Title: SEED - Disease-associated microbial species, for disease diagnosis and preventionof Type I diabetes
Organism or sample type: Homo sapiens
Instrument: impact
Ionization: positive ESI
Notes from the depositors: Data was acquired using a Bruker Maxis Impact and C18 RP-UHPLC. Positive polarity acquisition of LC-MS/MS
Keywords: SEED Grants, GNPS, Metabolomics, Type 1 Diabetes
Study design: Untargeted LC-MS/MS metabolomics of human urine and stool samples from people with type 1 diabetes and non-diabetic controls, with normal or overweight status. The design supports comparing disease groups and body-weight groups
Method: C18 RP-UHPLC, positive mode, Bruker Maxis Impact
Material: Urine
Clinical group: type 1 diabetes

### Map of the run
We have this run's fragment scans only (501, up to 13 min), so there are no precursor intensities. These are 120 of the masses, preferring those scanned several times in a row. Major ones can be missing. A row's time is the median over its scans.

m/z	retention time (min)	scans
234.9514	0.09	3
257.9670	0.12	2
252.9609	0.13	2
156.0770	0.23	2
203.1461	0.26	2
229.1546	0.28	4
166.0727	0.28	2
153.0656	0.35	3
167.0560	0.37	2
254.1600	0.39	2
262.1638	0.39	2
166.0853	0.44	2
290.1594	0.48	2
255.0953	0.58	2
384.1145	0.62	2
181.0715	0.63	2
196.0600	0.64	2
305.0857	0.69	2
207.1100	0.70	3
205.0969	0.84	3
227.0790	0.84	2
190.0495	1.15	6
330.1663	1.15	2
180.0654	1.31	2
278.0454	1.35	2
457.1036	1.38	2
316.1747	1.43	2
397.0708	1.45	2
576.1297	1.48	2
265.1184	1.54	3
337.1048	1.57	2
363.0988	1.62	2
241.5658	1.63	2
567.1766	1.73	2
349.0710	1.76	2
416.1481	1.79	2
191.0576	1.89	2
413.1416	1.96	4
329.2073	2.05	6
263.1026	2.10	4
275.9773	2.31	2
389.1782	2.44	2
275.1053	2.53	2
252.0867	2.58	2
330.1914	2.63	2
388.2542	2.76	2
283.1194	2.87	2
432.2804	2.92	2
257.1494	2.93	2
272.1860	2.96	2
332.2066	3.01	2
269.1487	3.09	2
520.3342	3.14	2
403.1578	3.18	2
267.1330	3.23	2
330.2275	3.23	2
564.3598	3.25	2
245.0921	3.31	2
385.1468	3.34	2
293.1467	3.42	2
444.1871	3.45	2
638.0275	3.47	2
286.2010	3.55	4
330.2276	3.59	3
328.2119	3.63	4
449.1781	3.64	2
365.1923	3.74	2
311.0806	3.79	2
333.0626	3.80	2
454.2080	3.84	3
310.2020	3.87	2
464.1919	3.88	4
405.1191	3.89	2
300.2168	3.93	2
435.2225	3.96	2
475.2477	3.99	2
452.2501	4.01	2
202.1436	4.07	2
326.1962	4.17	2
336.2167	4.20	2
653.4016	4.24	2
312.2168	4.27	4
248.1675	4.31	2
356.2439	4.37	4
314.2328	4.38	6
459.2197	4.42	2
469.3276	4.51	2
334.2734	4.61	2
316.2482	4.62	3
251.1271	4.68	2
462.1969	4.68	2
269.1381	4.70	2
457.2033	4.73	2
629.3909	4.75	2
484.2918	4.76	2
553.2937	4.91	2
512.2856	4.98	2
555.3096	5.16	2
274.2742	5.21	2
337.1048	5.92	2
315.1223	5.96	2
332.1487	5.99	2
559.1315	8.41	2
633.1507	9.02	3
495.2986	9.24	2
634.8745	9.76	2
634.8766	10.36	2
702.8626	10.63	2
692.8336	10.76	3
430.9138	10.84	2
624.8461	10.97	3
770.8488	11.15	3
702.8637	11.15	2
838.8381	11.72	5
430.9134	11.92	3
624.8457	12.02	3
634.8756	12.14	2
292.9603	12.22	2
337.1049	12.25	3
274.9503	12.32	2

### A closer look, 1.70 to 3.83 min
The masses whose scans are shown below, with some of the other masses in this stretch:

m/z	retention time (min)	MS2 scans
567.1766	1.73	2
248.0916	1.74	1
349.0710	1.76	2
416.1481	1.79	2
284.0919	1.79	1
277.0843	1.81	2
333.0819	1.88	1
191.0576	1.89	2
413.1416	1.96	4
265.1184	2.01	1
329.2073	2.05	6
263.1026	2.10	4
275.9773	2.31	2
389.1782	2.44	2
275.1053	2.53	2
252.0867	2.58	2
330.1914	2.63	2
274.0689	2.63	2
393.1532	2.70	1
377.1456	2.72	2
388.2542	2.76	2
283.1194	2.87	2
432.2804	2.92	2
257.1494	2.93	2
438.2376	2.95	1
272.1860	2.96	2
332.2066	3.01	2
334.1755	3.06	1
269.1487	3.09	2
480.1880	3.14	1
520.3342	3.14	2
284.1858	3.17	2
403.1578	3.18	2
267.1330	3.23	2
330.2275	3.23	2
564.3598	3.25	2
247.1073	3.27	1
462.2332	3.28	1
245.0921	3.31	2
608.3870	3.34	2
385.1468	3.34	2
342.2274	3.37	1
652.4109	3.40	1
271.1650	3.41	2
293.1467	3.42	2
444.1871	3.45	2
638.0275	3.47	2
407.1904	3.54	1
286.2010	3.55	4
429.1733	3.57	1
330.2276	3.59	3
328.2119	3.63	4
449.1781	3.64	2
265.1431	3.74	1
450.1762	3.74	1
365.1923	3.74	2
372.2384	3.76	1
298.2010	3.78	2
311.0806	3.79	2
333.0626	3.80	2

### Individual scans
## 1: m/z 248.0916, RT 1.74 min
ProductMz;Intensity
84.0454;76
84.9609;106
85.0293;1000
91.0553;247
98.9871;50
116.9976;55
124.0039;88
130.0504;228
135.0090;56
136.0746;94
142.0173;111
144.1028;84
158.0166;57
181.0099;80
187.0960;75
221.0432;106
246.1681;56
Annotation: Ion C13H14NO4+, likely [M+H]+ of C13H13NO4; structure open. Confidence 0.71.
Peak formulas, by exact mass: 84.0454 C4H6NO+ | 85.0293 C4H5O2+ | 91.0553 C7H7+ | 130.0504 C5H8NO3+ | 136.0746 C8H10NO+

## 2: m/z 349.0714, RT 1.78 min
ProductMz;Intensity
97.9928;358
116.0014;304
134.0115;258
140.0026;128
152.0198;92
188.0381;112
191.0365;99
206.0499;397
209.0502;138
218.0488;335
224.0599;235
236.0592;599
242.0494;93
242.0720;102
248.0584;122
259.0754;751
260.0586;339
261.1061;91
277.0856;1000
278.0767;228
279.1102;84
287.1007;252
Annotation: Probably not a sample metabolite as such: calcium adduct ion, CaC14H17N2O6+. Confidence 0.61.

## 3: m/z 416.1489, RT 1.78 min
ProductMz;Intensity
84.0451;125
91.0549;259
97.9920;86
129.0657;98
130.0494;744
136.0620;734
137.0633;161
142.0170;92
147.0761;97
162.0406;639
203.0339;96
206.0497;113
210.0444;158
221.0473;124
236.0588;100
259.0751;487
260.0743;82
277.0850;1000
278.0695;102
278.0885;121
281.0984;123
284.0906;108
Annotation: By mass alone: 91.0549 C7H7+, 84.0451 C4H6NO+. Possible markers: 91.0549 (benzyl or tropylium). Formula candidates: C17H26N3O7S+, score 0.12. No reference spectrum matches.

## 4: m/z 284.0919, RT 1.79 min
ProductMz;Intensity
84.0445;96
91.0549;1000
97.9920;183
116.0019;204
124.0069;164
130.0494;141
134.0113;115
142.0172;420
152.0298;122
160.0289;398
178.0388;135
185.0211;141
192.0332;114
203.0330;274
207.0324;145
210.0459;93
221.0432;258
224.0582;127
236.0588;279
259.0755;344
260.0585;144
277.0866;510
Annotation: By mass alone: 91.0549 C7H7+, 84.0445 C4H6NO+. Possible markers: 91.0549 (benzyl or tropylium). No confident formula. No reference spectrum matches.

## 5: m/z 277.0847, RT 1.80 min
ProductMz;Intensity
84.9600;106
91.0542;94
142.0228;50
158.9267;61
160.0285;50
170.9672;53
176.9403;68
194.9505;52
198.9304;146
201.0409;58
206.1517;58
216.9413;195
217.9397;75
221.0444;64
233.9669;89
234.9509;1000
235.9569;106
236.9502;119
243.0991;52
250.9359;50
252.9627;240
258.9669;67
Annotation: Reads as inorganic or metal-containing ion. Confidence 0.80.

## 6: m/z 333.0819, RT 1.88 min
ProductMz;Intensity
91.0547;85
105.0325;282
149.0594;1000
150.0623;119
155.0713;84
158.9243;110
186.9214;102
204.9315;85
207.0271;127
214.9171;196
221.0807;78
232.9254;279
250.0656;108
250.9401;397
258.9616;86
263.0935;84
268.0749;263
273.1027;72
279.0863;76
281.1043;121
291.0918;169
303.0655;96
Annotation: Probably not a sample metabolite as such: calcium adduct ion, CaC14H19N3O2S+. Confidence 0.56.

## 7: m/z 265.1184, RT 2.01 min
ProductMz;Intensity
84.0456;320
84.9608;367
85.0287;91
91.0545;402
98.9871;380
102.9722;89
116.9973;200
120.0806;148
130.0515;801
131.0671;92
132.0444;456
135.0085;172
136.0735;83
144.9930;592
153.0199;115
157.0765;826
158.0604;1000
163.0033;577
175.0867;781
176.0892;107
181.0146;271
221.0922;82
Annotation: [M+H]+ of C13H16N2O4; probably Phenylacetylglutamine, NC(=O)CCC(NC(=O)Cc1ccccc1)C(=O)O or a near isomer. This scan alone may not settle the call. Confidence 0.77.
Peak formulas, by exact mass: 84.0456 C4H6NO+ | 85.0287 C4H5O2+ | 91.0545 C7H7+ | 120.0806 C8H10N+ | 132.0444 C8H6NO+ | 157.0765 C10H9N2+ | 158.0604 C10H8NO+ | 175.0867 C10H11N2O+ (loss of C3H6O3) | 221.0922 C11H13N2O3+ (loss of C2H4O)
Ranked candidates for C13H16N2O4 [M+H]+: Phenylacetylglutamine, NC(=O)CCC(NC(=O)Cc1ccccc1)C(=O)O, p=45% | not listed, p=55%

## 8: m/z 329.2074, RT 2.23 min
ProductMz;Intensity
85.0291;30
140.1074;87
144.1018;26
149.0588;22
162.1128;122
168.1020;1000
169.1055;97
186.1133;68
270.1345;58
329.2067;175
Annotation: Ion C16H29N2O5+, likely [M+H]+ of C16H28N2O5; structure open. Confidence 0.81.
Peak formulas, by exact mass: 140.1074 C8H14NO+ | 162.1128 C7H16NO3+ | 168.1020 C9H14NO2+ | 186.1133 C9H16NO3+ | 270.1345 C13H20NO5+ (loss of C3H9N) | 329.2067 precursor
Ranked candidates for C16H28N2O5 [M+H]+: C[N+](C)(C)CC(CC(=O)[O-])OC(=O)CCC(=O)N1CCCCC1 (in silico), p=18% | not listed, p=82%

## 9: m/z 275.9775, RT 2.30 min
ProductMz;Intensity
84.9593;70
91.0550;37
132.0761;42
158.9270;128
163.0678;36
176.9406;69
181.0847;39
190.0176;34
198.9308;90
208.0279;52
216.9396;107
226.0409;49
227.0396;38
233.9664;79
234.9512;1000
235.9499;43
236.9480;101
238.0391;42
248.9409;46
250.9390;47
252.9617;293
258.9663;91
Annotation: Reads as inorganic or metal-containing ion. Confidence 0.80.

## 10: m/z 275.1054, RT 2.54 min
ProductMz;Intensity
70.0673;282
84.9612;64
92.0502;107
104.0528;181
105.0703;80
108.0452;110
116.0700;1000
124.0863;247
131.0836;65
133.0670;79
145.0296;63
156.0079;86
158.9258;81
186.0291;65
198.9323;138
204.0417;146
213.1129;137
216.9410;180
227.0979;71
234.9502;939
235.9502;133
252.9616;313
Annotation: Ion C11H19N2O4S+, likely [M+H]+ of C11H18N2O4S; structure open. Some main peaks are unassigned, so the spectrum may be mixed.

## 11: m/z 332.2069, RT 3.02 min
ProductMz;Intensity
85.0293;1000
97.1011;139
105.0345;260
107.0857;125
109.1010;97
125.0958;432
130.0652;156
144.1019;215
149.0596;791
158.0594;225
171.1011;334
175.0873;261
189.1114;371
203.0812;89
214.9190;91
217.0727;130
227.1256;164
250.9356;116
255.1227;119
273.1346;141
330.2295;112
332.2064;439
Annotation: [M+H]+ of CAR 9:1;O2, C16H29NO6 (rule-based lipid annotation).
Peak formulas, by exact mass: 85.0293 C4H5O2+ | 97.1011 C7H13+ | 105.0345 C7H5O+ | 107.0857 C8H11+ | 109.1010 C8H13+ | 125.0958 C8H13O+ | 130.0652 C9H8N+ | 144.1019 C7H14NO2+ | 149.0596 C9H9O2+ | 158.0594 C10H8NO+ | 171.1011 C9H15O3+ | 189.1114 C9H17O4+ | 255.1227 C13H19O5+ | 273.1346 C13H21O6+ (loss of C3H9N) | 332.2064 precursor

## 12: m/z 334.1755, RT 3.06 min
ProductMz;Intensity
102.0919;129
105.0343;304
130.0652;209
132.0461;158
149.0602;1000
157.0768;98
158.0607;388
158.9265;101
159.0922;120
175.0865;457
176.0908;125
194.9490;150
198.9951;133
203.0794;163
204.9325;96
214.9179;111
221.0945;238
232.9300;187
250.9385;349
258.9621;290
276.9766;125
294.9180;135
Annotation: By mass alone: 130.0652 C9H8N+. Possible markers: 130.0652 (indole methylene). Formula candidates: C17H24N3O4+, score 0.19. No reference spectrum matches.

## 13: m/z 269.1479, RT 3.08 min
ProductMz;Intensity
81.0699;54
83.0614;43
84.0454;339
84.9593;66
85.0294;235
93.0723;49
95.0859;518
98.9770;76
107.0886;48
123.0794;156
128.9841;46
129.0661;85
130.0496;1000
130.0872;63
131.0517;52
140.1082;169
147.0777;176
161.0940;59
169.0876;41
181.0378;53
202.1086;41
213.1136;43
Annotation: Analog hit: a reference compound | CCCC=CC(=O)NC(CCC(N)=O)C(=O)O | [M+H]+ | delta +26.0157 | +C2H2. Ion C13H21N2O4+, neutral C13H20N2O4. The scaffold is a hypothesis.
Peak formulas, by exact mass: 83.0614 C4H7N2+ | 84.0454 C4H6NO+ | 85.0294 C4H5O2+ | 95.0859 C7H11+ | 123.0794 C8H11O+ | 129.0661 C5H9N2O2+ | 130.0496 C5H8NO3+ | 140.1082 C8H14NO+ | 147.0777 C5H11N2O3+

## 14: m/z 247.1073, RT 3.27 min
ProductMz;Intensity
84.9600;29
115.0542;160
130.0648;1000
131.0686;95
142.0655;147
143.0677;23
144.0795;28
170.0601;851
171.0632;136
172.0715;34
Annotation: The ion is C13H15N2O3+. Confidence 0.98.
Peak formulas, by exact mass: 115.0542 C9H7+ | 130.0648 C9H8N+ | 142.0655 C10H8N+ | 170.0601 C11H8NO+ (loss of C2H7NO2)

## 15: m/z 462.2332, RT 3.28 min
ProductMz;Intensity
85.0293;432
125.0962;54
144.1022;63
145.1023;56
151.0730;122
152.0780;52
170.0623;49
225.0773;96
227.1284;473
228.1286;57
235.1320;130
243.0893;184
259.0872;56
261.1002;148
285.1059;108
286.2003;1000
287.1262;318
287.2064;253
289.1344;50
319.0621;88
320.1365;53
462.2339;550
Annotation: The ion is C21H36NO10+. Confidence 0.92.
Peak formulas, by exact mass: 85.0293 C4H5O2+ | 125.0962 C8H13O+ | 144.1022 C7H14NO2+ | 145.1023 C11H13+ | 225.0773 C11H13O5+ | 227.1284 C12H19O4+ | 235.1320 C14H19O3+ | 286.2003 C15H28NO4+ | 320.1365 C13H22NO8+ | 462.2339 precursor

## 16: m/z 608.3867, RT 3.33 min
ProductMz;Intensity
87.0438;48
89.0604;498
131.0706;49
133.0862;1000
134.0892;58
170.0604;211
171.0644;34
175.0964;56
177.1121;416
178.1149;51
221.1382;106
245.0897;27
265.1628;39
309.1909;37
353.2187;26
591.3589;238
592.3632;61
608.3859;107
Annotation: The ion is C26H58NO14+. Confidence 1.00. Class: Organooxygen compounds.
Peak formulas, by exact mass: 87.0438 C4H7O2+ | 89.0604 C4H9O2+ | 131.0706 C6H11O3+ | 133.0862 C6H13O3+ | 170.0604 C11H8NO+ | 175.0964 C8H15O4+ | 177.1121 C8H17O4+ | 221.1382 C10H21O5+ | 591.3589 C26H55O14+ (loss of NH3) | 608.3859 precursor

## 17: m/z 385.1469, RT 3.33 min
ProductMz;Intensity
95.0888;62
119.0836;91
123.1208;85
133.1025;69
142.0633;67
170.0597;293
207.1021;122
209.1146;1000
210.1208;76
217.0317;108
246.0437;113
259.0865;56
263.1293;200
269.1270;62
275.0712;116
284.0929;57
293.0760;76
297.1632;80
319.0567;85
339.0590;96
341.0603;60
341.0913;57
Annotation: Ion C16H26NaO9+, likely [M+Na]+ of C16H26O9; structure open. Confidence 0.94.
Peak formulas, by exact mass: 133.1025 C10H13+ | 207.1021 C12H15O3+ | 209.1146 C10H18NaO3+ | 217.0317 C6H10NaO7+ | 263.1293 C15H19O4+

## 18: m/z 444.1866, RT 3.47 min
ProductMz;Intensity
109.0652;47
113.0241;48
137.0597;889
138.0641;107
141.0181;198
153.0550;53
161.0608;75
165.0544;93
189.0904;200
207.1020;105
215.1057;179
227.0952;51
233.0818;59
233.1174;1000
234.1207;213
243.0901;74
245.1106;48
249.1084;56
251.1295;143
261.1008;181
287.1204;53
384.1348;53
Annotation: Ion C20H30NO10+, likely [M+NH4]+ of C20H26O10; structure open. Confidence 0.93. Class: Organooxygen compounds.
Peak formulas, by exact mass: 109.0652 C7H9O+ | 113.0241 C5H5O3+ | 137.0597 C8H9O2+ | 141.0181 C6H5O4+ | 153.0550 C8H9O3+ | 161.0608 C10H9O2+ | 165.0544 C9H9O3+ | 189.0904 C12H13O2+ | 207.1020 C12H15O3+ | 215.1057 C14H15O2+ | 233.0818 C13H13O4+ | 233.1174 C14H17O3+ | 251.1295 C14H19O4+
Ranked candidates for C20H26O10 [M+NH4]+: delta-CEHC glucuronide, Cc1cc(OC2OC(C(=O)O)C(O)C(O)C2O)cc2c1OC(C)(CCC(=O)O)CC2, p=13% | not listed, p=87%

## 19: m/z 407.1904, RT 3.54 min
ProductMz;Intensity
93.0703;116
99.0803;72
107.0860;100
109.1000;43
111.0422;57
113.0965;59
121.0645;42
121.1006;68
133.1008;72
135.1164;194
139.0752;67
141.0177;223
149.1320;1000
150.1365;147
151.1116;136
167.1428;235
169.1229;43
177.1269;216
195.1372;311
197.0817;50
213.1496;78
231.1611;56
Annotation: Ion C18H31O10+, likely [M+H]+ of C18H30O10; structure open. Confidence 0.95.
Peak formulas, by exact mass: 93.0703 C7H9+ | 99.0803 C6H11O+ | 107.0860 C8H11+ | 109.1000 C8H13+ | 113.0965 C7H13O+ | 121.0645 C8H9O+ | 121.1006 C9H13+ | 133.1008 C10H13+ | 135.1164 C10H15+ | 139.0752 C8H11O2+ | 141.0177 C6H5O4+ | 149.1320 C11H17+ | 151.1116 C10H15O+ | 167.1428 C11H19O+ | 169.1229 C10H17O2+ | 177.1269 C12H17O+ | 195.1372 C12H19O2+ | 197.0817 C10H13O4+ | 213.1496 C12H21O3+ | 231.1611 C12H23O4+

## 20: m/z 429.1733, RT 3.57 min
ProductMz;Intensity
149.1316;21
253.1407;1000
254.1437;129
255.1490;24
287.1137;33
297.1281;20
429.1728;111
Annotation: Comes out with scan 19, and together they fit one molecule, C18H30O10, as [M+H]+ there and [M+Na]+ here. The ion is then C18H30NaO10+.
Peak formulas, by exact mass: 253.1407 C12H22NaO4+ | 429.1728 precursor

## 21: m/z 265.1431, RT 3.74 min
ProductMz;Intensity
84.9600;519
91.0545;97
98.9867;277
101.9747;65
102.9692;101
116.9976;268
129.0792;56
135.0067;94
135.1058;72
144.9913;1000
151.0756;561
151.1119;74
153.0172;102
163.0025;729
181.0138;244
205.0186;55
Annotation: Ion C15H21O4+, likely [M+H]+ of C15H20O4; structure open. Some main peaks are unassigned, so the spectrum may be mixed.

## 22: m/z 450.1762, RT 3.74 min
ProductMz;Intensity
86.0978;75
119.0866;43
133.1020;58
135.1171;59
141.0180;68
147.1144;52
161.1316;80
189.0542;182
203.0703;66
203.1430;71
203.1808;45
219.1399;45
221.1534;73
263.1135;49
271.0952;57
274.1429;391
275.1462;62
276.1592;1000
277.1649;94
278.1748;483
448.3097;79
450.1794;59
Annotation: Ion C22H28NO9+, likely [M+H]+ of C22H27NO9; structure open. This scan alone may not settle the call. Confidence 0.92.
Peak formulas, by exact mass: 86.0978 C5H12N+ | 119.0866 C9H11+ | 133.1020 C10H13+ | 135.1171 C10H15+ | 141.0180 C6H5O4+ | 161.1316 C12H17+ | 189.0542 C11H9O3+ | 203.0703 C12H11O3+ | 203.1430 C14H19O+ | 203.1808 C15H23+ | 219.1399 C14H19O2+ | 221.1534 C14H21O2+ | 263.1135 C11H19O7+ | 271.0952 C16H15O4+ | 274.1429 C16H20NO3+ | 276.1592 C16H22NO3+ | 278.1748 C16H24NO3+ | 450.1794 precursor
Ranked candidates for C22H27NO9 [M+H]+: O=C(O)C1OC(Oc2cc(C=CC=CC(=O)N3CCCCC3)ccc2O)C(O)C(O)C1O, p=16% | O=C(O)C1OC(Oc2ccc(C=CC=CC(=O)N3CCCCC3)cc2O)C(O)C(O)C1O (in silico), p=5% | not listed, p=79%

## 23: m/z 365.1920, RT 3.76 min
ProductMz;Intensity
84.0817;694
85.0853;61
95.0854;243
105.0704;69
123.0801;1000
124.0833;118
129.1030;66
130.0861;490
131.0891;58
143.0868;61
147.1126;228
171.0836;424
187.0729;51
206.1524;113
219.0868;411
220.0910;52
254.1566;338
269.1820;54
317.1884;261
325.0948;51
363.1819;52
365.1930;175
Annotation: Ion C16H33N2O3S2+, likely [M+H]+ of C16H32N2O3S2; structure open. Confidence 0.76.
Peak formulas, by exact mass: 84.0817 C5H10N+ | 95.0854 C7H11+ | 105.0704 C8H9+ | 123.0801 C8H11O+ | 129.1030 C6H13N2O+ | 130.0861 C6H12NO2+ | 143.0868 C11H11+ | 147.1126 C6H15N2O2+ | 171.0836 C9H15OS+ | 206.1524 C13H20NO+ | 219.0868 C10H19OS2+ | 254.1566 C14H24NOS+ | 317.1884 C15H29N2O3S+ (loss of CH4S) | 365.1930 precursor
Ranked candidates for C16H32N2O3S2 [M+H]+: CSCCC(CCCCC(=O)NCCCCC(N)C(=O)O)SC (in silico), p=18% | not listed, p=82%

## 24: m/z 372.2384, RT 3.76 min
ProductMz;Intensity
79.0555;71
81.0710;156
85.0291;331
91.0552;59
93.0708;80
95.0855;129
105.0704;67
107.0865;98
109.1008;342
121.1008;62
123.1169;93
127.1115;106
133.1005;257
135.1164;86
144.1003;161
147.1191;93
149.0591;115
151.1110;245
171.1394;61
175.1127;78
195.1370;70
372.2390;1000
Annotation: Best ion formula, uncertain: C19H34NO6+. Confidence 0.78.
Peak formulas, by exact mass: 79.0555 C6H7+ | 81.0710 C6H9+ | 85.0291 C4H5O2+ | 91.0552 C7H7+ | 93.0708 C7H9+ | 95.0855 C7H11+ | 105.0704 C8H9+ | 107.0865 C8H11+ | 109.1008 C8H13+ | 121.1008 C9H13+ | 123.1169 C9H15+ | 127.1115 C8H15O+ | 133.1005 C10H13+ | 135.1164 C10H15+ | 149.0591 C9H9O2+ | 151.1110 C10H15O+ | 171.1394 C10H19O2+ | 175.1127 C12H15O+ | 195.1370 C12H19O2+ | 372.2390 precursor

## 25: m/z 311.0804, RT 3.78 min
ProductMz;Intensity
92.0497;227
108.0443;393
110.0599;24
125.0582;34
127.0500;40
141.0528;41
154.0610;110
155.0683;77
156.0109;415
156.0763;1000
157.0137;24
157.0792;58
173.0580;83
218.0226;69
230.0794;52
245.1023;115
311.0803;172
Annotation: Likely Sulfadimethoxine, COc1cc(NS(=O)(=O)c2ccc(N)cc2)nc(OC)n1 (C12H14N4O4S, [M+H]+). Confidence 0.79.
Peak formulas, by exact mass: 92.0497 C6H6N+ | 108.0443 C6H6NO+ | 127.0500 C5H7N2O2+ | 154.0610 C6H8N3O2+ | 156.0109 C6H6NO2S+ | 156.0763 C6H10N3O2+ | 218.0226 C6H8N3O4S+ (loss of C6H7N) | 245.1023 C12H13N4O2+ (loss of H2O2S) | 311.0803 precursor
Ranked candidates for C12H14N4O4S [M+H]+: Sulfadimethoxine, COc1cc(NS(=O)(=O)c2ccc(N)cc2)nc(OC)n1, p=79% | sulphamoprine, COc1cc(OC)nc(NS(=O)(=O)c2ccc(N)cc2)n1, p=9% | Sulfadoxine, COc1ncnc(NS(=O)(=O)c2ccc(N)cc2)c1OC, p=5% | not listed, p=7%

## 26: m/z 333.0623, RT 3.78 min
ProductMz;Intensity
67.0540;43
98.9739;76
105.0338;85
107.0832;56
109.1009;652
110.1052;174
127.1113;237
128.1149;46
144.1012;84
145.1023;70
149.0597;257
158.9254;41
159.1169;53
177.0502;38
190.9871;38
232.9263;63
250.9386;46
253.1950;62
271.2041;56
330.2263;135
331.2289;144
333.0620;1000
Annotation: Appears at about the same time as scan 25, and the two masses fit one molecule, C12H14N4O4S, as [M+H]+ there and [M+Na]+ here. Likely Sulfadimethoxine, COc1cc(NS(=O)(=O)c2ccc(N)cc2)nc(OC)n1 (C12H14N4O4S, [M+Na]+). This ion alone may not settle the call. Confidence 0.74.
Peak formulas, by exact mass: 67.0540 C5H7+ | 98.9739 H3O4S+ | 105.0338 C7H5O+ | 109.1009 C8H13+ | 149.0597 C9H9O2+ | 333.0620 precursor

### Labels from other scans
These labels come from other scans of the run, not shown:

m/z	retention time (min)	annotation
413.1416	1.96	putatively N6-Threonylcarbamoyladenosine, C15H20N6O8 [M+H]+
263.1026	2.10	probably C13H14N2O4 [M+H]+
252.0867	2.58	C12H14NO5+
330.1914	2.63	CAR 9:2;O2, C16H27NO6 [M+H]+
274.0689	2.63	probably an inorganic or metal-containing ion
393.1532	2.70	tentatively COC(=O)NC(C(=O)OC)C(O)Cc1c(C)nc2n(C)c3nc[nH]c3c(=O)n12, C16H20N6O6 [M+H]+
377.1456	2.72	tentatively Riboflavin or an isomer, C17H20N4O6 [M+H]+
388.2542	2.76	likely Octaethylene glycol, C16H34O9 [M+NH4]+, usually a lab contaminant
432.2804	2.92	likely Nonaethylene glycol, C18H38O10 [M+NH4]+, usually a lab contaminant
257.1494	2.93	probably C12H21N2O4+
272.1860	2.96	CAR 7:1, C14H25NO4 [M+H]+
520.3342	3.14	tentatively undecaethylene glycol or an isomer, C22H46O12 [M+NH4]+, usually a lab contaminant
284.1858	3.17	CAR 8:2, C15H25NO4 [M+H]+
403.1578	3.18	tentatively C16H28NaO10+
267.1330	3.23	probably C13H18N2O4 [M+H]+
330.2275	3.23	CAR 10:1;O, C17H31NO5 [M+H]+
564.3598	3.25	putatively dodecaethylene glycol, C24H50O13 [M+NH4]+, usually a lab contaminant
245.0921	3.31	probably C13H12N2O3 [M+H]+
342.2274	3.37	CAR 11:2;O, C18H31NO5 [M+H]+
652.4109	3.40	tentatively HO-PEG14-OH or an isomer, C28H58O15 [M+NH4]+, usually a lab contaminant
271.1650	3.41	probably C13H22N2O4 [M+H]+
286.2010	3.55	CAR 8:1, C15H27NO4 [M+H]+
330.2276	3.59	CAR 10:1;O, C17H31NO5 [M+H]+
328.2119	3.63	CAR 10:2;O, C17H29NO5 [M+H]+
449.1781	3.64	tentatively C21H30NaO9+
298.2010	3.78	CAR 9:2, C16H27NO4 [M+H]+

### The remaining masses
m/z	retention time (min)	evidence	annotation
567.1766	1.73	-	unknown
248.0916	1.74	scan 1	probably C13H13NO4 [M+H]+
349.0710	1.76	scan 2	probably a calcium adduct ion
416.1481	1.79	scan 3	unknown
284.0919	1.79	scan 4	unknown
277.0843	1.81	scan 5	probably an inorganic or metal-containing ion
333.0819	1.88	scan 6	probably a calcium adduct ion
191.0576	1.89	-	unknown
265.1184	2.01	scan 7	likely Phenylacetylglutamine or an isomer, C13H16N2O4 [M+H]+
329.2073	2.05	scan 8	probably C16H28N2O5 [M+H]+
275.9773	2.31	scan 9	probably an inorganic or metal-containing ion
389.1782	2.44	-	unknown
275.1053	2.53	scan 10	probably C11H18N2O4S [M+H]+ (the spectrum may be mixed)
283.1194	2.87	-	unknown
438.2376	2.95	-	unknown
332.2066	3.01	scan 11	CAR 9:1;O2, C16H29NO6 [M+H]+
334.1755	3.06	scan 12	unknown
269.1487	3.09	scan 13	probably C13H20N2O4 [M+H]+
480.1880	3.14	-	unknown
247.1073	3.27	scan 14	C13H15N2O3+
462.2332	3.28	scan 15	C21H36NO10+
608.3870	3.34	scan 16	C26H58NO14+
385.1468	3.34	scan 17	probably C16H26O9 [M+Na]+
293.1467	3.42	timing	probably [M+Na]+ of the molecule that gives 271.1650 (C13H22N2O4)
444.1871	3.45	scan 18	probably C20H26O10 [M+NH4]+
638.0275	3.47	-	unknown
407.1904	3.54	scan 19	probably C18H30O10 [M+H]+
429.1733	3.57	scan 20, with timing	probably [M+Na]+ of the molecule that gives 407.1904 (C18H30O10)
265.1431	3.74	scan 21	probably C15H20O4 [M+H]+ (the spectrum may be mixed)
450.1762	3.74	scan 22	probably C22H27NO9 [M+H]+
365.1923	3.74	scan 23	probably C16H32N2O3S2 [M+H]+
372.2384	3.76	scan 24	tentatively C19H34NO6+
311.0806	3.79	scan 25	likely Sulfadimethoxine, C12H14N4O4S [M+H]+, often an added standard
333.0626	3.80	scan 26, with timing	probably [M+Na]+ of the molecule that gives 311.0806 (likely Sulfadimethoxine), often an added standard

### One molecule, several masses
- At 3.41 min, 2 masses probably come from one molecule, C13H22N2O4: 271.1650 [M+H]+ and 293.1467 [M+Na]+.
- At 3.54 min, 2 masses probably come from one molecule, C18H30O10: 407.1904 [M+H]+ and 429.1733 [M+Na]+.
- At 3.79 min, 2 masses probably come from one molecule, likely Sulfadimethoxine (C12H14N4O4S), often an added standard: 311.0806 [M+H]+ and 333.0626 [M+Na]+.